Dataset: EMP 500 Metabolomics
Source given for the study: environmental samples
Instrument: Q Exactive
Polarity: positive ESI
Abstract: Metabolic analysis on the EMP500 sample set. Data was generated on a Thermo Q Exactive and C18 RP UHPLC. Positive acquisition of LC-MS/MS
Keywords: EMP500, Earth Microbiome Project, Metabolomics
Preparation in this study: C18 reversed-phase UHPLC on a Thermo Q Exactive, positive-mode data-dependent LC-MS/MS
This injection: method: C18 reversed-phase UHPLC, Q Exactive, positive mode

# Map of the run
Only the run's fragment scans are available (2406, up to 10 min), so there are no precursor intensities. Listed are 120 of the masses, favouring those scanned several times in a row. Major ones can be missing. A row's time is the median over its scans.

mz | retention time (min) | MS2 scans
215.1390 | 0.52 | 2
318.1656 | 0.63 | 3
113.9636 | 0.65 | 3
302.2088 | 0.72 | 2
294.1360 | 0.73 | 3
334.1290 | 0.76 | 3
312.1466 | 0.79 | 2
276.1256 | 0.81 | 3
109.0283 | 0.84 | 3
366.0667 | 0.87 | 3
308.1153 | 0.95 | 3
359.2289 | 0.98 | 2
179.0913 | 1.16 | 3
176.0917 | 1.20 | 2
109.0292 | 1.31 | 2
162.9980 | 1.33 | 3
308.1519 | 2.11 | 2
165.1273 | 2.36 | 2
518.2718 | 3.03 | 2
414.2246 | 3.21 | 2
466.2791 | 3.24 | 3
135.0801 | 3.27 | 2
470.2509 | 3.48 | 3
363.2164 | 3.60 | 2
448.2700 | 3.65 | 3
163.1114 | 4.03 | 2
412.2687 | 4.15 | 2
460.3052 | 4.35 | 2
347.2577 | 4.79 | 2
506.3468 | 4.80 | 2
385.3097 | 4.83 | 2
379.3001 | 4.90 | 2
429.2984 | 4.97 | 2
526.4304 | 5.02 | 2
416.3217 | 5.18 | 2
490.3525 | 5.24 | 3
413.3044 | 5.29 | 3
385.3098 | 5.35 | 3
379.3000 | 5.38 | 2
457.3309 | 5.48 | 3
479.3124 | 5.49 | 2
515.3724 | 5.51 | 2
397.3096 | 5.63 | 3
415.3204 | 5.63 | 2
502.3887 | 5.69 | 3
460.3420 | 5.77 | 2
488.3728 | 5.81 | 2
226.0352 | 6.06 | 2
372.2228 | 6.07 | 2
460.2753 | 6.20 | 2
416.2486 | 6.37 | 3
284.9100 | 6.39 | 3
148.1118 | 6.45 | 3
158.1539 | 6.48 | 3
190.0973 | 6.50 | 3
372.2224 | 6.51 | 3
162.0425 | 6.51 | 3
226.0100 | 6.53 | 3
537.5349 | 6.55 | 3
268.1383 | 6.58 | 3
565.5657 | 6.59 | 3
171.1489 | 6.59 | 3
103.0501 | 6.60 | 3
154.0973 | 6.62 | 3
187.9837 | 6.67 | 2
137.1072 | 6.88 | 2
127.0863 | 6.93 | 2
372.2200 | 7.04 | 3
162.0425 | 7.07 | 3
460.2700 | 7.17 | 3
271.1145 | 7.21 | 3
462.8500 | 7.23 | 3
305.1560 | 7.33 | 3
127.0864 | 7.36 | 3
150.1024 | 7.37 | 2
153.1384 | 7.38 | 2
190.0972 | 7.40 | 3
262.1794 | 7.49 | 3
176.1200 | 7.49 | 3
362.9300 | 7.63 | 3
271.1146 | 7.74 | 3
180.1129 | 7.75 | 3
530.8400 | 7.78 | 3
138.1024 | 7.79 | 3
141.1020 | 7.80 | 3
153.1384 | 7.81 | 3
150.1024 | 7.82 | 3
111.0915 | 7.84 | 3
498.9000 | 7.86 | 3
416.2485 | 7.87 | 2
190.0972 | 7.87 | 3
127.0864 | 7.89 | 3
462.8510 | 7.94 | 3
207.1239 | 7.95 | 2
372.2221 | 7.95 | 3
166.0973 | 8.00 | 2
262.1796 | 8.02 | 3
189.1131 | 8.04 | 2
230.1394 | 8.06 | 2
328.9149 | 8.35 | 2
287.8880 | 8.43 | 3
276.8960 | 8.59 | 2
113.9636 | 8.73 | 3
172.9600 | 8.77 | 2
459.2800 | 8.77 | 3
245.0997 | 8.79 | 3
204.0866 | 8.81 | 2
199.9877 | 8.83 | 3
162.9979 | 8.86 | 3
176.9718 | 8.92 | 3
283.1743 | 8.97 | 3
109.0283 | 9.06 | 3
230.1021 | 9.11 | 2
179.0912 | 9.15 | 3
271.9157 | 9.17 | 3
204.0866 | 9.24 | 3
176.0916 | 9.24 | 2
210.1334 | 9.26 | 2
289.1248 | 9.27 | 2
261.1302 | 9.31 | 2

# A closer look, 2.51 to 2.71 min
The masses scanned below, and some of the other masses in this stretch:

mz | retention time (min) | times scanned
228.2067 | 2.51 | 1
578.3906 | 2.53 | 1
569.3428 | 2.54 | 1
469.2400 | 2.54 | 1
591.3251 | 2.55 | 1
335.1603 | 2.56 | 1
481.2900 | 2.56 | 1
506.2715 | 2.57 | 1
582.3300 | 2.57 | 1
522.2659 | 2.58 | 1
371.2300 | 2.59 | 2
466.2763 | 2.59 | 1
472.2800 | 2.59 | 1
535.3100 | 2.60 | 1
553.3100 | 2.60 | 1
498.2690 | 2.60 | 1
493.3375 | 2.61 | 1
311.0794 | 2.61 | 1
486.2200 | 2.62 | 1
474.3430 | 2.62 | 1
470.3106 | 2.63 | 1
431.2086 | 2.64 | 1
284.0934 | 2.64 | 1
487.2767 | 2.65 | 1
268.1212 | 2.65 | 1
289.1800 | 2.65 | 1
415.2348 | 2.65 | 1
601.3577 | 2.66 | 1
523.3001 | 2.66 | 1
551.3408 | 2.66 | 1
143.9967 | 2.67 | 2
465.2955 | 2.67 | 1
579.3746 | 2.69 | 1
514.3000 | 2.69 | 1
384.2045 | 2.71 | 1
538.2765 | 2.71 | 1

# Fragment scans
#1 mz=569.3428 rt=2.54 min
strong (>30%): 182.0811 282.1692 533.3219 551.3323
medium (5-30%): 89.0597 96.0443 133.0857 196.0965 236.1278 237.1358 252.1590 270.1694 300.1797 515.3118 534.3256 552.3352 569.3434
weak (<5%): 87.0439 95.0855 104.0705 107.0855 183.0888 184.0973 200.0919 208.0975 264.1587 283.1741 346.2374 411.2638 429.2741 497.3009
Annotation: Ion C29H49N2O9+, likely [M+H]+ of C29H48N2O9; structure open. Estimated probability 0.88.
Annotated peaks:
  89.0597 = C4H9O2+
  96.0443 = C5H6NO+
  133.0857 = C6H13O3+
  182.0811 = C9H12NO3+
  184.0973 = C9H14NO3+
  196.0965 = C10H14NO3+
  236.1278 = C13H18NO3+
  252.1590 = C14H22NO3+
  270.1694 = C14H24NO4+
  282.1692 = C15H24NO4+
  300.1797 = C15H26NO5+
  346.2374 = C21H32NO3+
  515.3118 = C29H43N2O6+ (3 H2O lost)
  533.3219 = C29H45N2O7+ (2 H2O lost)
  551.3323 = C29H47N2O8+ (H2O lost)
  569.3434 = C29H49N2O9+ precursor

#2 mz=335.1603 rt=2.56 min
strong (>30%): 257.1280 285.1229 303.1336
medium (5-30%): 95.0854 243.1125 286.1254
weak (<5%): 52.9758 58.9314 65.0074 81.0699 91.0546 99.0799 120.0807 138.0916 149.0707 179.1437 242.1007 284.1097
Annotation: Ion C17H23N2O5+, likely [M+H]+ of C17H22N2O5; structure open. Estimated probability 0.95.
Annotated peaks:
  81.0699 = C6H9+
  95.0854 = C7H11+
  243.1125 = C14H15N2O2+ (C3H8O3 lost)
  257.1280 = C15H17N2O2+ (C2H6O3 lost)
  285.1229 = C16H17N2O3+
  303.1336 = C16H19N2O4+ (CH4O lost)

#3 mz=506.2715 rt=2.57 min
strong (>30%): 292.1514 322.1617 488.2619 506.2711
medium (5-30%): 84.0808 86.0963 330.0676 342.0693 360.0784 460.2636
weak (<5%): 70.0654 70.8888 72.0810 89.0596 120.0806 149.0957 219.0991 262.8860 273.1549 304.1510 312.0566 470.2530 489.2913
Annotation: Ion C25H41NNaO8+, likely [M+Na]+ of C25H41NO8; structure open. Estimated probability 0.93.
Annotated peaks:
  70.0654 = C4H8N+
  72.0810 = C4H10N+
  84.0808 = C5H10N+
  86.0963 = C5H12N+
  89.0596 = C4H9O2+
  120.0806 = C8H10N+
  219.0991 = C11H16NaO3+
  292.1514 = C14H23NNaO4+
  304.1510 = C15H23NNaO4+
  322.1617 = C15H25NNaO5+
  488.2619 = C25H39NNaO7+ (H2O lost)
  506.2711 = C25H41NNaO8+ precursor

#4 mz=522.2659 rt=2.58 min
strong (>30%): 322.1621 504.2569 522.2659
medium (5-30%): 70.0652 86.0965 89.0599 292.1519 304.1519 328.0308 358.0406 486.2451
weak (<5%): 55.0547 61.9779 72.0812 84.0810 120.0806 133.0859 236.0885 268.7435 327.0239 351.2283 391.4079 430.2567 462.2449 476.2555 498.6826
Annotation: Ion C25H41NNaO9+, likely [M+Na]+ of C25H41NO9; structure open. Estimated probability 0.94.
Annotated peaks:
  70.0652 = C4H8N+
  86.0965 = C5H12N+
  89.0599 = C4H9O2+
  292.1519 = C14H23NNaO4+
  304.1519 = C15H23NNaO4+
  322.1621 = C15H25NNaO5+
  430.2567 = C23H37NNaO5+ (C2H4O4 lost)
  462.2449 = C23H37NNaO7+ (C2H4O2 lost)
  504.2569 = C25H39NNaO8+ (H2O lost)
  522.2659 = C25H41NNaO9+ precursor

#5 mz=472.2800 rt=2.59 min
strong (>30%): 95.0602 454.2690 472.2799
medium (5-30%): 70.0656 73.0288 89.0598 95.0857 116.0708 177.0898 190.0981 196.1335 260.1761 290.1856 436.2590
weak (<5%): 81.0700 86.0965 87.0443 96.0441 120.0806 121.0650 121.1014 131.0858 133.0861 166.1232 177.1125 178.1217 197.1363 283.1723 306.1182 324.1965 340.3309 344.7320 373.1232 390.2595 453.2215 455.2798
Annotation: Best ion formula, uncertain: C26H38N3O5+. Estimated probability 0.77.
Annotated peaks:
  70.0656 = C4H8N+
  73.0288 = C3H5O2+
  81.0700 = C6H9+
  86.0965 = C5H12N+
  87.0443 = C4H7O2+
  95.0602 = C5H7N2+
  95.0857 = C7H11+
  96.0441 = C5H6NO+
  116.0708 = C5H10NO2+
  120.0806 = C8H10N+
  121.0650 = C8H9O+
  121.1014 = C9H13+
  131.0858 = C10H11+
  166.1232 = C10H16NO+
  177.0898 = C9H11N3O+•
  178.1217 = C11H16NO+
  190.0981 = C10H12N3O+
  196.1335 = C11H18NO2+
  260.1761 = C15H22N3O+
  290.1856 = C16H24N3O2+
  324.1965 = C21H26NO2+
  436.2590 = C26H34N3O3+ (2 H2O lost)
  454.2690 = C26H36N3O4+ (H2O lost)
  472.2799 = C26H38N3O5+ precursor

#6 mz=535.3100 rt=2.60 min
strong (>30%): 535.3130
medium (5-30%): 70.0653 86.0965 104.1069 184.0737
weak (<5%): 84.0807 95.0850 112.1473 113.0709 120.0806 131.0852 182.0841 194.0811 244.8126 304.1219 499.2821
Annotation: By mass alone: 131.0852 C10H11+, 120.0806 C8H10N+, 113.0709 C5H9N2O+, 104.1069 C5H14NO+, 95.0850 C7H11+, 86.0965 C5H12N+, 84.0807 C5H10N+, 70.0653 C4H8N+. No formula scored well. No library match.

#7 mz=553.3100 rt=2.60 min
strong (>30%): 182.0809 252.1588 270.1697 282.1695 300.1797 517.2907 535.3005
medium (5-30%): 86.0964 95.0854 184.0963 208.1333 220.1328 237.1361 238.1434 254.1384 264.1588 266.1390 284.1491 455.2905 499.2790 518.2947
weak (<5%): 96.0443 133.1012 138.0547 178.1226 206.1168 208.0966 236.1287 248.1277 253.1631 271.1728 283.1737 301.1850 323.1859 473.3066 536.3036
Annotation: Ion C28H45N2O9+, likely [M+H]+ of C28H44N2O9; structure open. Estimated probability 0.77.
Annotated peaks:
  86.0964 = C5H12N+
  95.0854 = C7H11+
  182.0809 = C9H12NO3+
  184.0963 = C9H14NO3+
  208.1333 = C12H18NO2+
  220.1328 = C13H18NO2+
  238.1434 = C13H20NO3+
  252.1588 = C14H22NO3+
  254.1384 = C13H20NO4+
  264.1588 = C15H22NO3+
  266.1390 = C14H20NO4+
  270.1697 = C14H24NO4+
  282.1695 = C15H24NO4+
  284.1491 = C14H22NO5+
  300.1797 = C15H26NO5+
  455.2905 = C27H39N2O4+
  499.2790 = C28H39N2O6+ (3 H2O lost)
  517.2907 = C28H41N2O7+ (2 H2O lost)
  535.3005 = C28H43N2O8+ (H2O lost)

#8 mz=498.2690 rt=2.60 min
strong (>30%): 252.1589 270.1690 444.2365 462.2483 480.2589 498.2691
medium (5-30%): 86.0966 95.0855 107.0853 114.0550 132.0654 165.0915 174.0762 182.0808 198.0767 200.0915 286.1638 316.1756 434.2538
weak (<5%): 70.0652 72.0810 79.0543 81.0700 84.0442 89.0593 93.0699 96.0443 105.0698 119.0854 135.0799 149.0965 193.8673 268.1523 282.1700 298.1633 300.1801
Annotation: Best ion formula, uncertain: C25H40NO9+. Estimated probability 0.78.
Annotated peaks:
  70.0652 = C4H8N+
  72.0810 = C4H10N+
  79.0543 = C6H7+
  81.0700 = C6H9+
  84.0442 = C4H6NO+
  86.0966 = C5H12N+
  89.0593 = C4H9O2+
  93.0699 = C7H9+
  95.0855 = C7H11+
  96.0443 = C5H6NO+
  105.0698 = C8H9+
  107.0853 = C8H11+
  114.0550 = C5H8NO2+
  119.0854 = C9H11+
  132.0654 = C5H10NO3+
  135.0799 = C9H11O+
  149.0965 = C10H13O+
  165.0915 = C10H13O2+
  174.0762 = C7H12NO4+
  182.0808 = C9H12NO3+
  198.0767 = C9H12NO4+
  200.0915 = C9H14NO4+
  252.1589 = C14H22NO3+
  270.1690 = C14H24NO4+
  282.1700 = C15H24NO4+
  286.1638 = C14H24NO5+
  300.1801 = C15H26NO5+
  316.1756 = C15H26NO6+
  434.2538 = C24H36NO6+ (CH2O2 + H2O lost)
  444.2365 = C25H34NO6+ (3 H2O lost)
  462.2483 = C25H36NO7+ (2 H2O lost)
  480.2589 = C25H38NO8+ (H2O lost)
  498.2691 = C25H40NO9+ precursor

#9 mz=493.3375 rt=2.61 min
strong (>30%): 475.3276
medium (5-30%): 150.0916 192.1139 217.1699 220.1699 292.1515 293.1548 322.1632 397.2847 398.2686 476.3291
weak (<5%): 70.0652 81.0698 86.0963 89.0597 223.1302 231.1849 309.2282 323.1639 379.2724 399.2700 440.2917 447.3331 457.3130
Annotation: Ion C26H45N4O5+, likely [M+H]+ of C26H44N4O5; structure open. Estimated probability 0.85.
Annotated peaks:
  150.0916 = C9H12NO+
  192.1139 = C10H14N3O+
  217.1699 = C14H21N2+
  220.1699 = C14H22NO+
  322.1632 = C15H22N4O4+•
  397.2847 = C25H37N2O2+
  398.2686 = C25H36NO3+
  475.3276 = C26H43N4O4+ (H2O lost)

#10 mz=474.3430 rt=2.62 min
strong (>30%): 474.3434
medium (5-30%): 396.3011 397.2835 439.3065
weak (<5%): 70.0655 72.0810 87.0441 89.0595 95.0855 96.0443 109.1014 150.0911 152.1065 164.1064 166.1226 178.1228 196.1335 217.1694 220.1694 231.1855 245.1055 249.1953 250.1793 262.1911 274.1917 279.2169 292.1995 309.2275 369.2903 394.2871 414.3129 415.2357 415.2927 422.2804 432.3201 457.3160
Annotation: Mass differences fit NH3 to 457.3160, H2O + NH3 to 439.3065. By mass alone: 166.1226 C10H16NO+, 150.0911 C9H12NO+, 109.1014 C8H13+, 96.0443 C5H6NO+, 95.0855 C7H11+, 89.0595 C4H9O2+, 87.0441 C4H7O2+, 72.0810 C4H10N+, 70.0655 C4H8N+. No formula scored well. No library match.

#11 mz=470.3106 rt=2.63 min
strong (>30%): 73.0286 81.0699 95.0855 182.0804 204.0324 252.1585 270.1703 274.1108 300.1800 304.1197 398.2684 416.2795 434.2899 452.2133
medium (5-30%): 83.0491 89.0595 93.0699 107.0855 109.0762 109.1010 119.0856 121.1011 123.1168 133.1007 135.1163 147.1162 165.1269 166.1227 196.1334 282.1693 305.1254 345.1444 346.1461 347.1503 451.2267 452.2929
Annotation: Composition C25H44NO7+; not identified further. Estimated probability 0.99.
Annotated peaks:
  73.0286 = C3H5O2+
  81.0699 = C6H9+
  83.0491 = C5H7O+
  93.0699 = C7H9+
  95.0855 = C7H11+
  107.0855 = C8H11+
  109.1010 = C8H13+
  119.0856 = C9H11+
  121.1011 = C9H13+
  123.1168 = C9H15+
  133.1007 = C10H13+
  135.1163 = C10H15+
  147.1162 = C11H15+
  165.1269 = C11H17O+
  166.1227 = C10H16NO+
  182.0804 = C9H12NO3+
  196.1334 = C11H18NO2+
  252.1585 = C14H22NO3+
  270.1703 = C14H24NO4+
  282.1693 = C15H24NO4+
  300.1800 = C15H26NO5+
  398.2684 = C25H36NO3+
  416.2795 = C25H38NO4+ (3 H2O lost)
  434.2899 = C25H40NO5+ (2 H2O lost)

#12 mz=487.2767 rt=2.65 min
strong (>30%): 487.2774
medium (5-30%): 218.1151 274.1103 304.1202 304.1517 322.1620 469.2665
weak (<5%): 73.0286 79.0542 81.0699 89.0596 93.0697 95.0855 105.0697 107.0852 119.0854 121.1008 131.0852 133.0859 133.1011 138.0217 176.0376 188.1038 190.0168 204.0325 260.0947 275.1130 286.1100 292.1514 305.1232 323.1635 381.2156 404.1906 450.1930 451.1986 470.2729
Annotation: Ion C25H40N2NaO6+, likely [M+Na]+ of C25H40N2O6; structure open. Another ion of the same compound would help confirm this. Estimated probability 0.78.
Annotated peaks:
  73.0286 = C3H5O2+
  79.0542 = C6H7+
  81.0699 = C6H9+
  93.0697 = C7H9+
  95.0855 = C7H11+
  105.0697 = C8H9+
  107.0852 = C8H11+
  119.0854 = C9H11+
  121.1008 = C9H13+
  131.0852 = C10H11+
  133.1011 = C10H13+
  188.1038 = C10H15NNaO+
  218.1151 = C11H17NNaO2+
  292.1514 = C14H23NNaO4+
  304.1517 = C15H23NNaO4+
  322.1620 = C15H25NNaO5+
  469.2665 = C25H38N2NaO5+ (H2O lost)
  487.2774 = C25H40N2NaO6+ precursor

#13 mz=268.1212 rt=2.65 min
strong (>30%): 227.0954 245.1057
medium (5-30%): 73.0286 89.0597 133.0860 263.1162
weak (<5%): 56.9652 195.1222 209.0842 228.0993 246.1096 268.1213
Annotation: Likely metal adduct ion. Estimated probability 0.55.

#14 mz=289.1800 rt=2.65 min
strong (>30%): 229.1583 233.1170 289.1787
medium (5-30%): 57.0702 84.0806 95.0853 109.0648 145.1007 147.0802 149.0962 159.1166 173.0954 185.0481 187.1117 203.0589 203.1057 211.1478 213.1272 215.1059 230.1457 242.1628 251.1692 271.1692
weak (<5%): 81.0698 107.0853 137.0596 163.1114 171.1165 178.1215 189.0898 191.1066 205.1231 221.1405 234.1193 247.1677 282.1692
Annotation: Mass differences fit H2O to 271.1692, C4H8 to 233.1170, C2H4O2 to 229.1583. By mass alone: 159.1166 C12H15+, 149.0962 C10H13O+, 145.1007 C11H13+, 109.0648 C7H9O+, 95.0853 C7H11+, 84.0806 C5H10N+, 81.0698 C6H9+, 57.0702 C4H9+. No formula scored well. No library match.

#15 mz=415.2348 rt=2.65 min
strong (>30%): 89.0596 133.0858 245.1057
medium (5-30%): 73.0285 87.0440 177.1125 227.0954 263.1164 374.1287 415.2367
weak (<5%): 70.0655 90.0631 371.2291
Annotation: By mass alone: 133.0858 C6H13O3+, 89.0596 C4H9O2+, 87.0440 C4H7O2+, 73.0285 C3H5O2+. No formula scored well. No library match.

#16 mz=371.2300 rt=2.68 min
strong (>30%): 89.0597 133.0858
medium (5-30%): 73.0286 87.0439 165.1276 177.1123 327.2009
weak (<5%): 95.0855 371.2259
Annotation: By mass alone: 165.1276 C11H17O+, 133.0858 C6H13O3+, 89.0597 C4H9O2+, 87.0439 C4H7O2+, 73.0286 C3H5O2+. No formula scored well. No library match.

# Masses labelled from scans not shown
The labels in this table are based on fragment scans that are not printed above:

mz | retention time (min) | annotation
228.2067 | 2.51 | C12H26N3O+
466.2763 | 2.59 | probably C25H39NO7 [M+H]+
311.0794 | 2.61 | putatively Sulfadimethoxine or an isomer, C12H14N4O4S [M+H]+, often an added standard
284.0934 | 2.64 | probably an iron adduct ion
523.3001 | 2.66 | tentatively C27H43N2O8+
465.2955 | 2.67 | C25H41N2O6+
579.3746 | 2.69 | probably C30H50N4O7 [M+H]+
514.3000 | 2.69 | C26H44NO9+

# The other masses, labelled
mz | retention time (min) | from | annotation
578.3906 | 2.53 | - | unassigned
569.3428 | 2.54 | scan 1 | probably C29H48N2O9 [M+H]+
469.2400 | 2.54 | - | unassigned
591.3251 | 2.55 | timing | probably [M+Na]+ of the molecule that gives 569.3428 (C29H48N2O9)
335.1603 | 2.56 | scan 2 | probably C17H22N2O5 [M+H]+
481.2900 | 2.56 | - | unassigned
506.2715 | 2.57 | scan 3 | probably C25H41NO8 [M+Na]+
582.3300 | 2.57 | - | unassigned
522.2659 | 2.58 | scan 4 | probably C25H41NO9 [M+Na]+
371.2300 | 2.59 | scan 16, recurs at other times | unassigned (perhaps background, or a peak's tail)
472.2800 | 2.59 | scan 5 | tentatively C26H38N3O5+
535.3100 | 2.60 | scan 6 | unassigned
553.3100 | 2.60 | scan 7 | probably C28H44N2O9 [M+H]+
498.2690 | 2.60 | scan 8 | tentatively C25H40NO9+
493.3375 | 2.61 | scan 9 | probably C26H44N4O5 [M+H]+
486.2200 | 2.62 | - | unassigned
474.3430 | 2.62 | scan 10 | unassigned
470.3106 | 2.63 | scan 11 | C25H44NO7+
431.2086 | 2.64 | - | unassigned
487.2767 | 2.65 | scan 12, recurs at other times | probably C25H40N2O6 [M+Na]+ (perhaps background, or a peak's tail)
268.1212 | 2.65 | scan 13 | probably a metal adduct ion
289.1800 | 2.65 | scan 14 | unassigned
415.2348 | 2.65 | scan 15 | unassigned
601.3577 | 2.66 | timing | probably [M+Na]+ of the molecule that gives 579.3746 (C30H50N4O7)
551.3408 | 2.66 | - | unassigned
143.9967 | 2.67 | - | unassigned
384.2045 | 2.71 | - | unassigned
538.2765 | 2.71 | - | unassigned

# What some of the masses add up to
- At 2.54 min, 2 masses probably come from one molecule, C29H48N2O9: 569.3428 [M+H]+ and 591.3251 [M+Na]+.
- At 2.69 min, 2 masses probably come from one molecule, C30H50N4O7: 579.3746 [M+H]+ and 601.3577 [M+Na]+.